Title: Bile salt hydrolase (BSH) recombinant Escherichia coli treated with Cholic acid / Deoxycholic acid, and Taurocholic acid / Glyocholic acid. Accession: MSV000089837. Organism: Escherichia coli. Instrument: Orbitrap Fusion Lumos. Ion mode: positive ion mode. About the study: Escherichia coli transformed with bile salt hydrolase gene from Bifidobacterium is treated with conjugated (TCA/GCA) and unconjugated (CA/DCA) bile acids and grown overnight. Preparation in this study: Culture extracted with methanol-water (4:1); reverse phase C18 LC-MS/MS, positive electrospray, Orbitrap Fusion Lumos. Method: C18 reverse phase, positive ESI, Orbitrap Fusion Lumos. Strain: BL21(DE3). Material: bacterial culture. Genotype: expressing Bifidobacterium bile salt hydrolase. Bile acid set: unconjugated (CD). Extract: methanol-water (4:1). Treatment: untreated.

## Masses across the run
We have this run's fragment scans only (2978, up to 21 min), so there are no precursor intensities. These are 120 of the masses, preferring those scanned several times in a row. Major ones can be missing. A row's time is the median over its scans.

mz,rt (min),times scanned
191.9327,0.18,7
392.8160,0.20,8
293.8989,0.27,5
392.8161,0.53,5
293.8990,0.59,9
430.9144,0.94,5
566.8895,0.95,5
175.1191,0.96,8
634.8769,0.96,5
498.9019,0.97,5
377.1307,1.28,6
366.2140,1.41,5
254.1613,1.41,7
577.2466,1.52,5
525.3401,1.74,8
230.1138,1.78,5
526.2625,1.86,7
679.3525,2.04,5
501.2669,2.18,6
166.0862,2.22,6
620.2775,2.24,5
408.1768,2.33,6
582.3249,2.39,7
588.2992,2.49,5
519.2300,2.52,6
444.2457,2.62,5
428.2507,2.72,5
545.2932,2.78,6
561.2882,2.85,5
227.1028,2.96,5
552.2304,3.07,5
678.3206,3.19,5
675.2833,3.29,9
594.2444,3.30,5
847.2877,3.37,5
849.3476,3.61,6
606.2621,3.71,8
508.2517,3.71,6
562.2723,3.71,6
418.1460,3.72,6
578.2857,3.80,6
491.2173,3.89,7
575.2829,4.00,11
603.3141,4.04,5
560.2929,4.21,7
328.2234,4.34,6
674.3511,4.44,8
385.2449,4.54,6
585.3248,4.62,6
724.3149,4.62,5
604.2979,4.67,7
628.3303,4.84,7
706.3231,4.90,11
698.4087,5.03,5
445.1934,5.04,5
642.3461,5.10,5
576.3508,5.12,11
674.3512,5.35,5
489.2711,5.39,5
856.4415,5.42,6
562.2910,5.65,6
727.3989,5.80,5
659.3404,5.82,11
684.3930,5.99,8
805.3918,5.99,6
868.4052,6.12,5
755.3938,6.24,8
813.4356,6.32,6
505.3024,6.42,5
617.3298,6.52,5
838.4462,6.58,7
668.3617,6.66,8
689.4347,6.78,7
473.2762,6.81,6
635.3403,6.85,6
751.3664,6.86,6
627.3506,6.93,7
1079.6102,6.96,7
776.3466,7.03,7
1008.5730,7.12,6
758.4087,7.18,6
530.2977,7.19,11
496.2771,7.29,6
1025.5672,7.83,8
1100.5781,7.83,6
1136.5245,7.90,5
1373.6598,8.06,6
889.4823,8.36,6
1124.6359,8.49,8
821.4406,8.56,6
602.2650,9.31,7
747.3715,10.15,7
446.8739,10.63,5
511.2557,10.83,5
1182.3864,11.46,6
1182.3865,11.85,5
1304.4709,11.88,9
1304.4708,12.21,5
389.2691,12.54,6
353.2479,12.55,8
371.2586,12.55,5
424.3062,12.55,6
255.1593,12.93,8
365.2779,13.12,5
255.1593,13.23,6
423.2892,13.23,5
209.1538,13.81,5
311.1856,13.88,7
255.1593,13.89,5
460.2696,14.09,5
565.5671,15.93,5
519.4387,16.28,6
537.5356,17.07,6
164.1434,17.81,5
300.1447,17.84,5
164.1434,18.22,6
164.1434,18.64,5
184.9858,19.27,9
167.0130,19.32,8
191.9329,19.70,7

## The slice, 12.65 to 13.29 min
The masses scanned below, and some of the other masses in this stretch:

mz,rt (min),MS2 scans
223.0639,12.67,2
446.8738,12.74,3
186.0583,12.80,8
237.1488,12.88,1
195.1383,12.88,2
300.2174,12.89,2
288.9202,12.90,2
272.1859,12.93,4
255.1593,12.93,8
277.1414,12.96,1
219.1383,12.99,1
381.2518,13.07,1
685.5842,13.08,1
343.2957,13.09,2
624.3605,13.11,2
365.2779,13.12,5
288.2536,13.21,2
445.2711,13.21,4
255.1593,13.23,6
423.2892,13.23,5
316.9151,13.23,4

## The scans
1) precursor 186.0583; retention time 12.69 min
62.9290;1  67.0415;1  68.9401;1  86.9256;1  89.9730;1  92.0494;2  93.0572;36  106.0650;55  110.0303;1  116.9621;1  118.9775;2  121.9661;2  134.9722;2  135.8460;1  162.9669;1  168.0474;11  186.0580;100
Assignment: C8H12NO2S+; most likely C8H11NO2S as [M+H]+. No structure assigned.
Fragment ions: 93.0572 C6H7N+• | 106.0650 C7H8N+ (CH4O2S lost) | 168.0474 C8H10NOS+ (H2O lost) | 186.0580 C8H12NO2S+ precursor

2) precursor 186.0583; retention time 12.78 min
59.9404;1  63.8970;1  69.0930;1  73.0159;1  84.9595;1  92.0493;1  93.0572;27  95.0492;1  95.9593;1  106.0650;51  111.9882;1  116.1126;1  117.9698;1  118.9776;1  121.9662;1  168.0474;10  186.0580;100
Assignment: C8H12NO2S+; most likely C8H11NO2S as [M+H]+. No structure assigned. Class: Pyridines and derivatives.
Fragment ions: 93.0572 C6H7N+• | 106.0650 C7H8N+ (CH4O2S lost) | 168.0474 C8H10NOS+ (H2O lost) | 186.0580 C8H12NO2S+ precursor

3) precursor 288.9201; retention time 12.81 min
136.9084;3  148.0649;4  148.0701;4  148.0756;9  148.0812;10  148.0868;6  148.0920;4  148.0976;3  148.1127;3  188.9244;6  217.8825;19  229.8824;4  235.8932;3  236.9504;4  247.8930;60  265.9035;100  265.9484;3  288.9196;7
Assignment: Likely inorganic or metal-containing ion.

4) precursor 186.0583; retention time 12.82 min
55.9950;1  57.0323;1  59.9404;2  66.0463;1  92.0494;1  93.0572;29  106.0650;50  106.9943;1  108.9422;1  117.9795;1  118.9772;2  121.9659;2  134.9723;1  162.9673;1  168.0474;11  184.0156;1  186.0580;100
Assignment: C8H12NO2S+; most likely C8H11NO2S as [M+H]+. No structure assigned. Class: Pyridines and derivatives.
Fragment ions: 93.0572 C6H7N+• | 106.0650 C7H8N+ (CH4O2S lost) | 168.0474 C8H10NOS+ (H2O lost) | 186.0580 C8H12NO2S+ precursor
Candidates for C8H11NO2S [M+H]+, with the chance of each: 3-(2-methylsulfonylethyl)pyridine, CS(=O)(=O)CCc1cccnc1, p=0.10 | something else, p=0.90

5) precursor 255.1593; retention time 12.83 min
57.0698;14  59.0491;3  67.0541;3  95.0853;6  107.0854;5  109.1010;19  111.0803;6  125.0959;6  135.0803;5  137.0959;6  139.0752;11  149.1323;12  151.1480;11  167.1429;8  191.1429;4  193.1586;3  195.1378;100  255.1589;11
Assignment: Ion formula C14H23O4+; adduct and structure open.
Fragment ions: 57.0698 C4H9+ | 95.0853 C7H11+ | 107.0854 C8H11+ | 109.1010 C8H13+ | 111.0803 C7H11O+ | 125.0959 C8H13O+ | 135.0803 C9H11O+ | 137.0959 C9H13O+ | 139.0752 C8H11O2+ | 149.1323 C11H17+ | 151.1480 C11H19+ | 167.1429 C11H19O+ (C3H4O3 lost) | 195.1378 C12H19O2+ (C2H4O2 lost) | 255.1589 C14H23O4+ precursor

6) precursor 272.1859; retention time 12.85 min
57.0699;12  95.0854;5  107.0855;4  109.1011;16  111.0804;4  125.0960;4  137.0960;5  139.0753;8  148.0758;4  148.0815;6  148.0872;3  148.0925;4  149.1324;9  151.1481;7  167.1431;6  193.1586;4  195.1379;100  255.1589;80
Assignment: Ion formula C14H26NO4+; adduct and structure open.
Fragment ions: 57.0699 C4H9+ | 95.0854 C7H11+ | 107.0855 C8H11+ | 109.1011 C8H13+ | 111.0804 C7H11O+ | 137.0960 C9H13O+ | 139.0753 C8H11O2+ | 149.1324 C11H17+ | 151.1481 C11H19+ | 167.1431 C11H19O+ | 195.1379 C12H19O2+ (C2H7NO2 lost) | 255.1589 C14H23O4+ (NH3 lost)

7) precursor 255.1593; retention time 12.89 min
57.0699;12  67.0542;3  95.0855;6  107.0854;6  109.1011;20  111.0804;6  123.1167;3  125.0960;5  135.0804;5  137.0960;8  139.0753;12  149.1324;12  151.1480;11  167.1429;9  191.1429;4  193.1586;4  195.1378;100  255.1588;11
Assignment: Ion formula C14H23O4+; adduct and structure open.
Fragment ions: 57.0699 C4H9+ | 95.0855 C7H11+ | 107.0854 C8H11+ | 109.1011 C8H13+ | 111.0804 C7H11O+ | 125.0960 C8H13O+ | 135.0804 C9H11O+ | 137.0960 C9H13O+ | 139.0753 C8H11O2+ | 149.1324 C11H17+ | 151.1480 C11H19+ | 167.1429 C11H19O+ (C3H4O3 lost) | 191.1429 C13H19O+ (CH2O2 + H2O lost) | 193.1586 C13H21O+ (CH2O3 lost) | 195.1378 C12H19O2+ (C2H4O2 lost) | 255.1588 C14H23O4+ precursor

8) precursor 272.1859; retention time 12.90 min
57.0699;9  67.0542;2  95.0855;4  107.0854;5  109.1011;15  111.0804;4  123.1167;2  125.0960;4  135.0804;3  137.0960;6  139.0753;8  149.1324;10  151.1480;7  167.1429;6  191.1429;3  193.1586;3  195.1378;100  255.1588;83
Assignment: Ion formula C14H26NO4+; adduct and structure open.
Fragment ions: 57.0699 C4H9+ | 95.0855 C7H11+ | 107.0854 C8H11+ | 109.1011 C8H13+ | 125.0960 C8H13O+ | 137.0960 C9H13O+ | 139.0753 C8H11O2+ | 149.1324 C11H17+ | 151.1480 C11H19+ | 167.1429 C11H19O+ | 195.1378 C12H19O2+ (C2H7NO2 lost) | 255.1588 C14H23O4+ (NH3 lost)

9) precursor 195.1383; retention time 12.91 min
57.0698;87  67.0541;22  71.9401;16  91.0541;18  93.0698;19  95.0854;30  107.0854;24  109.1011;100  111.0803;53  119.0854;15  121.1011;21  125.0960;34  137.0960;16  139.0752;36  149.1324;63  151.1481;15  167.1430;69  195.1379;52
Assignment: Ion formula C12H19O2+; adduct and structure open.
Fragment ions: 57.0698 C4H9+ | 67.0541 C5H7+ | 91.0541 C7H7+ | 93.0698 C7H9+ | 95.0854 C7H11+ | 107.0854 C8H11+ (C4H8O2 lost) | 109.1011 C8H13+ (C4H6O2 lost) | 111.0803 C7H11O+ (C5H8O lost) | 119.0854 C9H11+ (C3H8O2 lost) | 121.1011 C9H13+ (C3H6O2 lost) | 125.0960 C8H13O+ (C4H6O lost) | 137.0960 C9H13O+ (C3H6O lost) | 139.0752 C8H11O2+ (C4H8 lost) | 149.1324 C11H17+ (CH2O2 lost) | 151.1481 C11H19+ (CO2 lost) | 167.1430 C11H19O+ (CO lost) | 195.1379 C12H19O2+ precursor

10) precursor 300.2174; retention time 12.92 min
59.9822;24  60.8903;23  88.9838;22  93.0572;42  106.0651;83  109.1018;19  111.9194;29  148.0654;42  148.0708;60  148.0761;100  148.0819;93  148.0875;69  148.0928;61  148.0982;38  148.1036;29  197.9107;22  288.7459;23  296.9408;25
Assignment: Best ion formula, uncertain: C16H30NO4+. This scan alone may not settle the call.

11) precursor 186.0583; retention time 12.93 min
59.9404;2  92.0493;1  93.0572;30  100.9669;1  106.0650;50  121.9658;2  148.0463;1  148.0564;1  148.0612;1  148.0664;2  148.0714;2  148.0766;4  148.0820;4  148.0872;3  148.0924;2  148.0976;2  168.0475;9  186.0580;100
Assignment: C8H12NO2S+; most likely C8H11NO2S as [M+H]+. No structure assigned. This scan alone may not settle the call.
Fragment ions: 93.0572 C6H7N+• | 106.0650 C7H8N+ (CH4O2S lost) | 168.0475 C8H10NOS+ (H2O lost) | 186.0580 C8H12NO2S+ precursor

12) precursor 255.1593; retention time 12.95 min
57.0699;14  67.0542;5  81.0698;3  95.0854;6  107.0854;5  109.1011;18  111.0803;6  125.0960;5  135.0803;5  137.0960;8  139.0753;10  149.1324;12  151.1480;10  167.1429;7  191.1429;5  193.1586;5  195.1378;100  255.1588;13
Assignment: Ion formula C14H23O4+; adduct and structure open.
Fragment ions: 57.0699 C4H9+ | 67.0542 C5H7+ | 95.0854 C7H11+ | 107.0854 C8H11+ | 109.1011 C8H13+ | 111.0803 C7H11O+ | 125.0960 C8H13O+ | 135.0803 C9H11O+ | 137.0960 C9H13O+ | 139.0753 C8H11O2+ | 149.1324 C11H17+ | 151.1480 C11H19+ | 167.1429 C11H19O+ (C3H4O3 lost) | 191.1429 C13H19O+ (CH2O2 + H2O lost) | 193.1586 C13H21O+ (CH2O3 lost) | 195.1378 C12H19O2+ (C2H4O2 lost) | 255.1588 C14H23O4+ precursor

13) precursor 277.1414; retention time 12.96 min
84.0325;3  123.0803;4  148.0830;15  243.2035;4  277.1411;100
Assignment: Ion formula C14H22NaO4+; adduct and structure open. This ion alone may not settle the call.

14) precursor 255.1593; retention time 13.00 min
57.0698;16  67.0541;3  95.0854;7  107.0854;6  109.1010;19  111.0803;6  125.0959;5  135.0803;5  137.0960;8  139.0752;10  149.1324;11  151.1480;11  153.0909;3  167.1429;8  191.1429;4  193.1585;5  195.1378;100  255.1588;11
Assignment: Ion formula C14H23O4+; adduct and structure open.
Fragment ions: 57.0698 C4H9+ | 95.0854 C7H11+ | 107.0854 C8H11+ | 109.1010 C8H13+ | 111.0803 C7H11O+ | 125.0959 C8H13O+ | 135.0803 C9H11O+ | 137.0960 C9H13O+ | 139.0752 C8H11O2+ | 149.1324 C11H17+ | 151.1480 C11H19+ | 167.1429 C11H19O+ (C3H4O3 lost) | 191.1429 C13H19O+ (CH2O2 + H2O lost) | 193.1585 C13H21O+ (CH2O3 lost) | 195.1378 C12H19O2+ (C2H4O2 lost) | 255.1588 C14H23O4+ precursor

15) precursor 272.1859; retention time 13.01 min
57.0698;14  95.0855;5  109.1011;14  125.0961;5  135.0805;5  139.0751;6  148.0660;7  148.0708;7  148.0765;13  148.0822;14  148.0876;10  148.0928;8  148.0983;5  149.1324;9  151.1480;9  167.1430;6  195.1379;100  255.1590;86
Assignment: Ion formula C14H26NO4+; adduct and structure open.
Fragment ions: 57.0698 C4H9+ | 95.0855 C7H11+ | 109.1011 C8H13+ | 125.0961 C8H13O+ | 135.0805 C9H11O+ | 139.0751 C8H11O2+ | 149.1324 C11H17+ | 151.1480 C11H19+ | 167.1430 C11H19O+ | 195.1379 C12H19O2+ (C2H7NO2 lost) | 255.1590 C14H23O4+ (NH3 lost)

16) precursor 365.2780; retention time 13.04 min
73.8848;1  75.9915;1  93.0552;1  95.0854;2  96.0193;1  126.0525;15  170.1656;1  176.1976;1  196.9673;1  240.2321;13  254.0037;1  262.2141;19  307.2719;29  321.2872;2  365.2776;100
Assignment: Lauramidopropyl betaine, CCCCCCCCCCCC(=O)NCCC[N+](C)(C)CC(=O)[O-] or a close isomer (C19H38N2O3, [M+Na]+).
Fragment ions: 95.0854 C7H11+ | 126.0525 C4H9NNaO2+ | 240.2321 C15H30NO+ | 262.2141 C15H29NNaO+ | 307.2719 C17H36N2NaO+ (C2H2O2 lost) | 321.2872 C18H38N2NaO+ (CO2 lost) | 365.2776 C19H38N2NaO3+ precursor

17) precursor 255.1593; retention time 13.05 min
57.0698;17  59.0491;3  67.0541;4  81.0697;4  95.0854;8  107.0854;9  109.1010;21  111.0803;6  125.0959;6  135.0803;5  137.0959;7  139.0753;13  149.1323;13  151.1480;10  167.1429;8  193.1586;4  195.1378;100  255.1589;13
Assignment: Ion formula C14H23O4+; adduct and structure open.
Fragment ions: 57.0698 C4H9+ | 67.0541 C5H7+ | 95.0854 C7H11+ | 107.0854 C8H11+ | 109.1010 C8H13+ | 111.0803 C7H11O+ | 125.0959 C8H13O+ | 135.0803 C9H11O+ | 137.0959 C9H13O+ | 139.0753 C8H11O2+ | 149.1323 C11H17+ | 151.1480 C11H19+ | 167.1429 C11H19O+ (C3H4O3 lost) | 193.1586 C13H21O+ (CH2O3 lost) | 195.1378 C12H19O2+ (C2H4O2 lost) | 255.1589 C14H23O4+ precursor

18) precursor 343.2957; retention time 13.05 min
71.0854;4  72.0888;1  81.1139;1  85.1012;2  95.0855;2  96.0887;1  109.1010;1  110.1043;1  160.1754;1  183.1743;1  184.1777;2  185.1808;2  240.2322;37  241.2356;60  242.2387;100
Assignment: Elutes with scan 16, and the two masses fit one molecule, C19H38N2O3, as [M+Na]+ there and [M+H]+ here. So this ion is probably C19H39N2O3+.

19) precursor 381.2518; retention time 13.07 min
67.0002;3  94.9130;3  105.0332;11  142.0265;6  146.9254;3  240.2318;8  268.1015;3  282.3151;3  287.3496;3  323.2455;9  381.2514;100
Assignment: Elutes with scan 16, and the two masses fit one molecule, C19H38N2O3, as [M+Na]+ there and [M+K]+ here. From this scan alone: Best ion formula, uncertain: C22H34N2NaO2+. This scan alone may not settle the call.
Fragment ions: 105.0332 C7H5O+ | 142.0265 C7H5NNaO+ | 240.2318 C15H30NO+ | 323.2455 C20H32N2Na+ (C2H2O2 lost) | 381.2514 C22H34N2NaO2+ precursor
Candidates for C22H34N2O2 [M+Na]+, with the chance of each: Ipenoxazone, CC(C)CC1C(c2ccccc2)OC(=O)N1CCCN1CCCCCC1, p=0.22 | something else, p=0.78

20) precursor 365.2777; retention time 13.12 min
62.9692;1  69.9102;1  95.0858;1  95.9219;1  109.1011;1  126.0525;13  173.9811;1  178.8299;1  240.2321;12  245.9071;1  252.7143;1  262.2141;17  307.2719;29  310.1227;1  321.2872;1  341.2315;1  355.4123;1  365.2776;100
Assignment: Lauramidopropyl betaine, CCCCCCCCCCCC(=O)NCCC[N+](C)(C)CC(=O)[O-] or a close isomer (C19H38N2O3, [M+Na]+).
Fragment ions: 126.0525 C4H9NNaO2+ | 240.2321 C15H30NO+ | 262.2141 C15H29NNaO+ | 307.2719 C17H36N2NaO+ (C2H2O2 lost) | 365.2776 C19H38N2NaO3+ precursor

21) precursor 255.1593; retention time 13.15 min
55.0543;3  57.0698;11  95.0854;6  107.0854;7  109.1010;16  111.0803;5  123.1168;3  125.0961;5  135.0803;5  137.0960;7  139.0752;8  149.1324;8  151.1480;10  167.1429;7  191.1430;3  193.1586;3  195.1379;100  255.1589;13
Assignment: C14H23O4+; most likely C14H22O4 as [M+H]+. No structure assigned.
Fragment ions: 57.0698 C4H9+ | 95.0854 C7H11+ | 107.0854 C8H11+ | 109.1010 C8H13+ | 111.0803 C7H11O+ | 125.0961 C8H13O+ | 135.0803 C9H11O+ | 137.0960 C9H13O+ | 139.0752 C8H11O2+ | 149.1324 C11H17+ | 151.1480 C11H19+ | 167.1429 C11H19O+ (C3H4O3 lost) | 195.1379 C12H19O2+ (C2H4O2 lost) | 255.1589 C14H23O4+ precursor

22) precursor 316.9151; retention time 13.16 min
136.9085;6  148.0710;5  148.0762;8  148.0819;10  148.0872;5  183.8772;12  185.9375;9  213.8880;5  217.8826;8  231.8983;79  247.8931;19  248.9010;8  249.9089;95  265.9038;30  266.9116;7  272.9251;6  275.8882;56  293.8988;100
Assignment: Likely inorganic or metal-containing ion.

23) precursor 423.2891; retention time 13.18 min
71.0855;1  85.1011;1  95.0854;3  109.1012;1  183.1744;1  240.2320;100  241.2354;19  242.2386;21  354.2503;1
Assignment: Likely CCCCCCCCCCCC(=O)NCCC[N+](C)(C)CC(O)CS(=O)(=O)[O-] or a close isomer (C20H42N2O5S, [M+H]+).
Fragment ions: 240.2320 C15H30NO+

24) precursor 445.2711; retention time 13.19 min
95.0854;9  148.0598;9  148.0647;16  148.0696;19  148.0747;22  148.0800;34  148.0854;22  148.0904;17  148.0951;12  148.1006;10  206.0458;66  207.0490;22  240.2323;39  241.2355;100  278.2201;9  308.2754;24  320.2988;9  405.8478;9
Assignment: Elutes with scan 23, and together they fit one molecule, C20H42N2O5S, as [M+H]+ there and [M+Na]+ here. So this ion is probably C20H42N2NaO5S+.

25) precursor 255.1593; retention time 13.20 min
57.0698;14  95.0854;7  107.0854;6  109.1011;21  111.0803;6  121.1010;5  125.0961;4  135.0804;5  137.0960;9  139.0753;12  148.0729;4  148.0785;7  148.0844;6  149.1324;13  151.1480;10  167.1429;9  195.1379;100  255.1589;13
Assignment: Ion formula C14H23O4+; adduct and structure open.
Fragment ions: 57.0698 C4H9+ | 95.0854 C7H11+ | 107.0854 C8H11+ | 109.1011 C8H13+ | 111.0803 C7H11O+ | 121.1010 C9H13+ | 125.0961 C8H13O+ | 135.0804 C9H11O+ | 137.0960 C9H13O+ | 139.0753 C8H11O2+ | 149.1324 C11H17+ | 151.1480 C11H19+ | 167.1429 C11H19O+ (C3H4O3 lost) | 195.1379 C12H19O2+ (C2H4O2 lost) | 255.1589 C14H23O4+ precursor

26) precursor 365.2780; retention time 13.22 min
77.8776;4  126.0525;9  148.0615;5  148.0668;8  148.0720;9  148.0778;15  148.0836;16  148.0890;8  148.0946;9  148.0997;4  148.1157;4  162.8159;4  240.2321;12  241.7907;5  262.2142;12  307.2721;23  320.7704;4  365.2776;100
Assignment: Tentatively Lauramidopropyl betaine, CCCCCCCCCCCC(=O)NCCC[N+](C)(C)CC(=O)[O-] or a related isomer (C19H38N2O3, [M+Na]+).
Fragment ions: 126.0525 C4H9NNaO2+ | 240.2321 C15H30NO+ | 262.2142 C15H29NNaO+ | 307.2721 C17H36N2NaO+ (C2H2O2 lost) | 365.2776 C19H38N2NaO3+ precursor

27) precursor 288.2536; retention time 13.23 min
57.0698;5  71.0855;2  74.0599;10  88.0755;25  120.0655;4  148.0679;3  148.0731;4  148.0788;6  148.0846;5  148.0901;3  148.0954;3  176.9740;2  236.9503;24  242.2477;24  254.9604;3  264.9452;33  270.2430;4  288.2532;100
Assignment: Ion formula C16H34NO3+; adduct and structure open.

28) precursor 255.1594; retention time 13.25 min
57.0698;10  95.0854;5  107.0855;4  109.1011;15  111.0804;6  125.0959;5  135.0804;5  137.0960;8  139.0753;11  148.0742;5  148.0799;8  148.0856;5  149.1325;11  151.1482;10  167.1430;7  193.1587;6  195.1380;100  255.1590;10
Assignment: Ion formula C14H23O4+; adduct and structure open.
Fragment ions: 57.0698 C4H9+ | 95.0854 C7H11+ | 107.0855 C8H11+ | 109.1011 C8H13+ | 111.0804 C7H11O+ | 125.0959 C8H13O+ | 135.0804 C9H11O+ | 137.0960 C9H13O+ | 139.0753 C8H11O2+ | 149.1325 C11H17+ | 151.1482 C11H19+ | 167.1430 C11H19O+ (C3H4O3 lost) | 193.1587 C13H21O+ (CH2O3 lost) | 195.1380 C12H19O2+ (C2H4O2 lost) | 255.1590 C14H23O4+ precursor

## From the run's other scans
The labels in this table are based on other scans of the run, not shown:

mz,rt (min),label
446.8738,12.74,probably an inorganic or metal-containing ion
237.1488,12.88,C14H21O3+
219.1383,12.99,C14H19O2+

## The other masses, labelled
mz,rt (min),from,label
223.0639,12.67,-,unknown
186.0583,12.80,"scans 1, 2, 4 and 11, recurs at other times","probably C8H11NO2S [M+H]+ (perhaps background, or a peak's tail)"
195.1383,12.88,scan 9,C12H19O2+
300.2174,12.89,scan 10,tentatively C16H30NO4+
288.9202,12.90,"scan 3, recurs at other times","probably an inorganic or metal-containing ion (perhaps background, or a peak's tail)"
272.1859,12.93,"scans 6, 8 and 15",C14H26NO4+
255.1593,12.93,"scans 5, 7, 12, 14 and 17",C14H23O4+
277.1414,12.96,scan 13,probably C14H22NaO4+
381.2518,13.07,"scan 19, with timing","tentatively C22H34N2NaO2+, though it may just be [M+K]+ of the molecule that gives 365.2779 (Lauramidopropyl betaine or an isomer), usually a lab contaminant"
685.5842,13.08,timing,"probably [2M+H]+ of the molecule that gives 365.2779 (Lauramidopropyl betaine or an isomer), usually a lab contaminant"
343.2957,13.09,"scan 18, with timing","probably [M+H]+ of the molecule that gives 365.2779 (Lauramidopropyl betaine or an isomer), usually a lab contaminant"
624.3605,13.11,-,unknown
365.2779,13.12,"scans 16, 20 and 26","Lauramidopropyl betaine or an isomer, C19H38N2O3 [M+Na]+, usually a lab contaminant"
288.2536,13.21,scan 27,probably C16H34NO3+
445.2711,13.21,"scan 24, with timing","probably [M+Na]+ of the molecule that gives 423.2892 (C20H42N2O5S), usually a lab contaminant"
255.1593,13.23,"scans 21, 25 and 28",probably C14H22O4 [M+H]+
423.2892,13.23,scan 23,"likely CCCCCCCCCCCC(=O)NCCC[N+](C)(C)CC(O)CS(=O)(=O)[O-] or an isomer, C20H42N2O5S [M+H]+, usually a lab contaminant"
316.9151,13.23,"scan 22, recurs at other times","probably an inorganic or metal-containing ion (perhaps background, or a peak's tail)"

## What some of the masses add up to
- At 13.12 min, 3 masses probably come from one molecule, Lauramidopropyl betaine or an isomer (C19H38N2O3), usually a lab contaminant: 365.2779 [M+Na]+, 343.2957 [M+H]+ and 685.5842 [2M+H]+.
- At 13.23 min, 2 masses probably come from one molecule, likely CCCCCCCCCCCC(=O)NCCC[N+](C)(C)CC(O)CS(=O)(=O)[O-] or an isomer (C20H42N2O5S), usually a lab contaminant: 423.2892 [M+H]+ and 445.2711 [M+Na]+.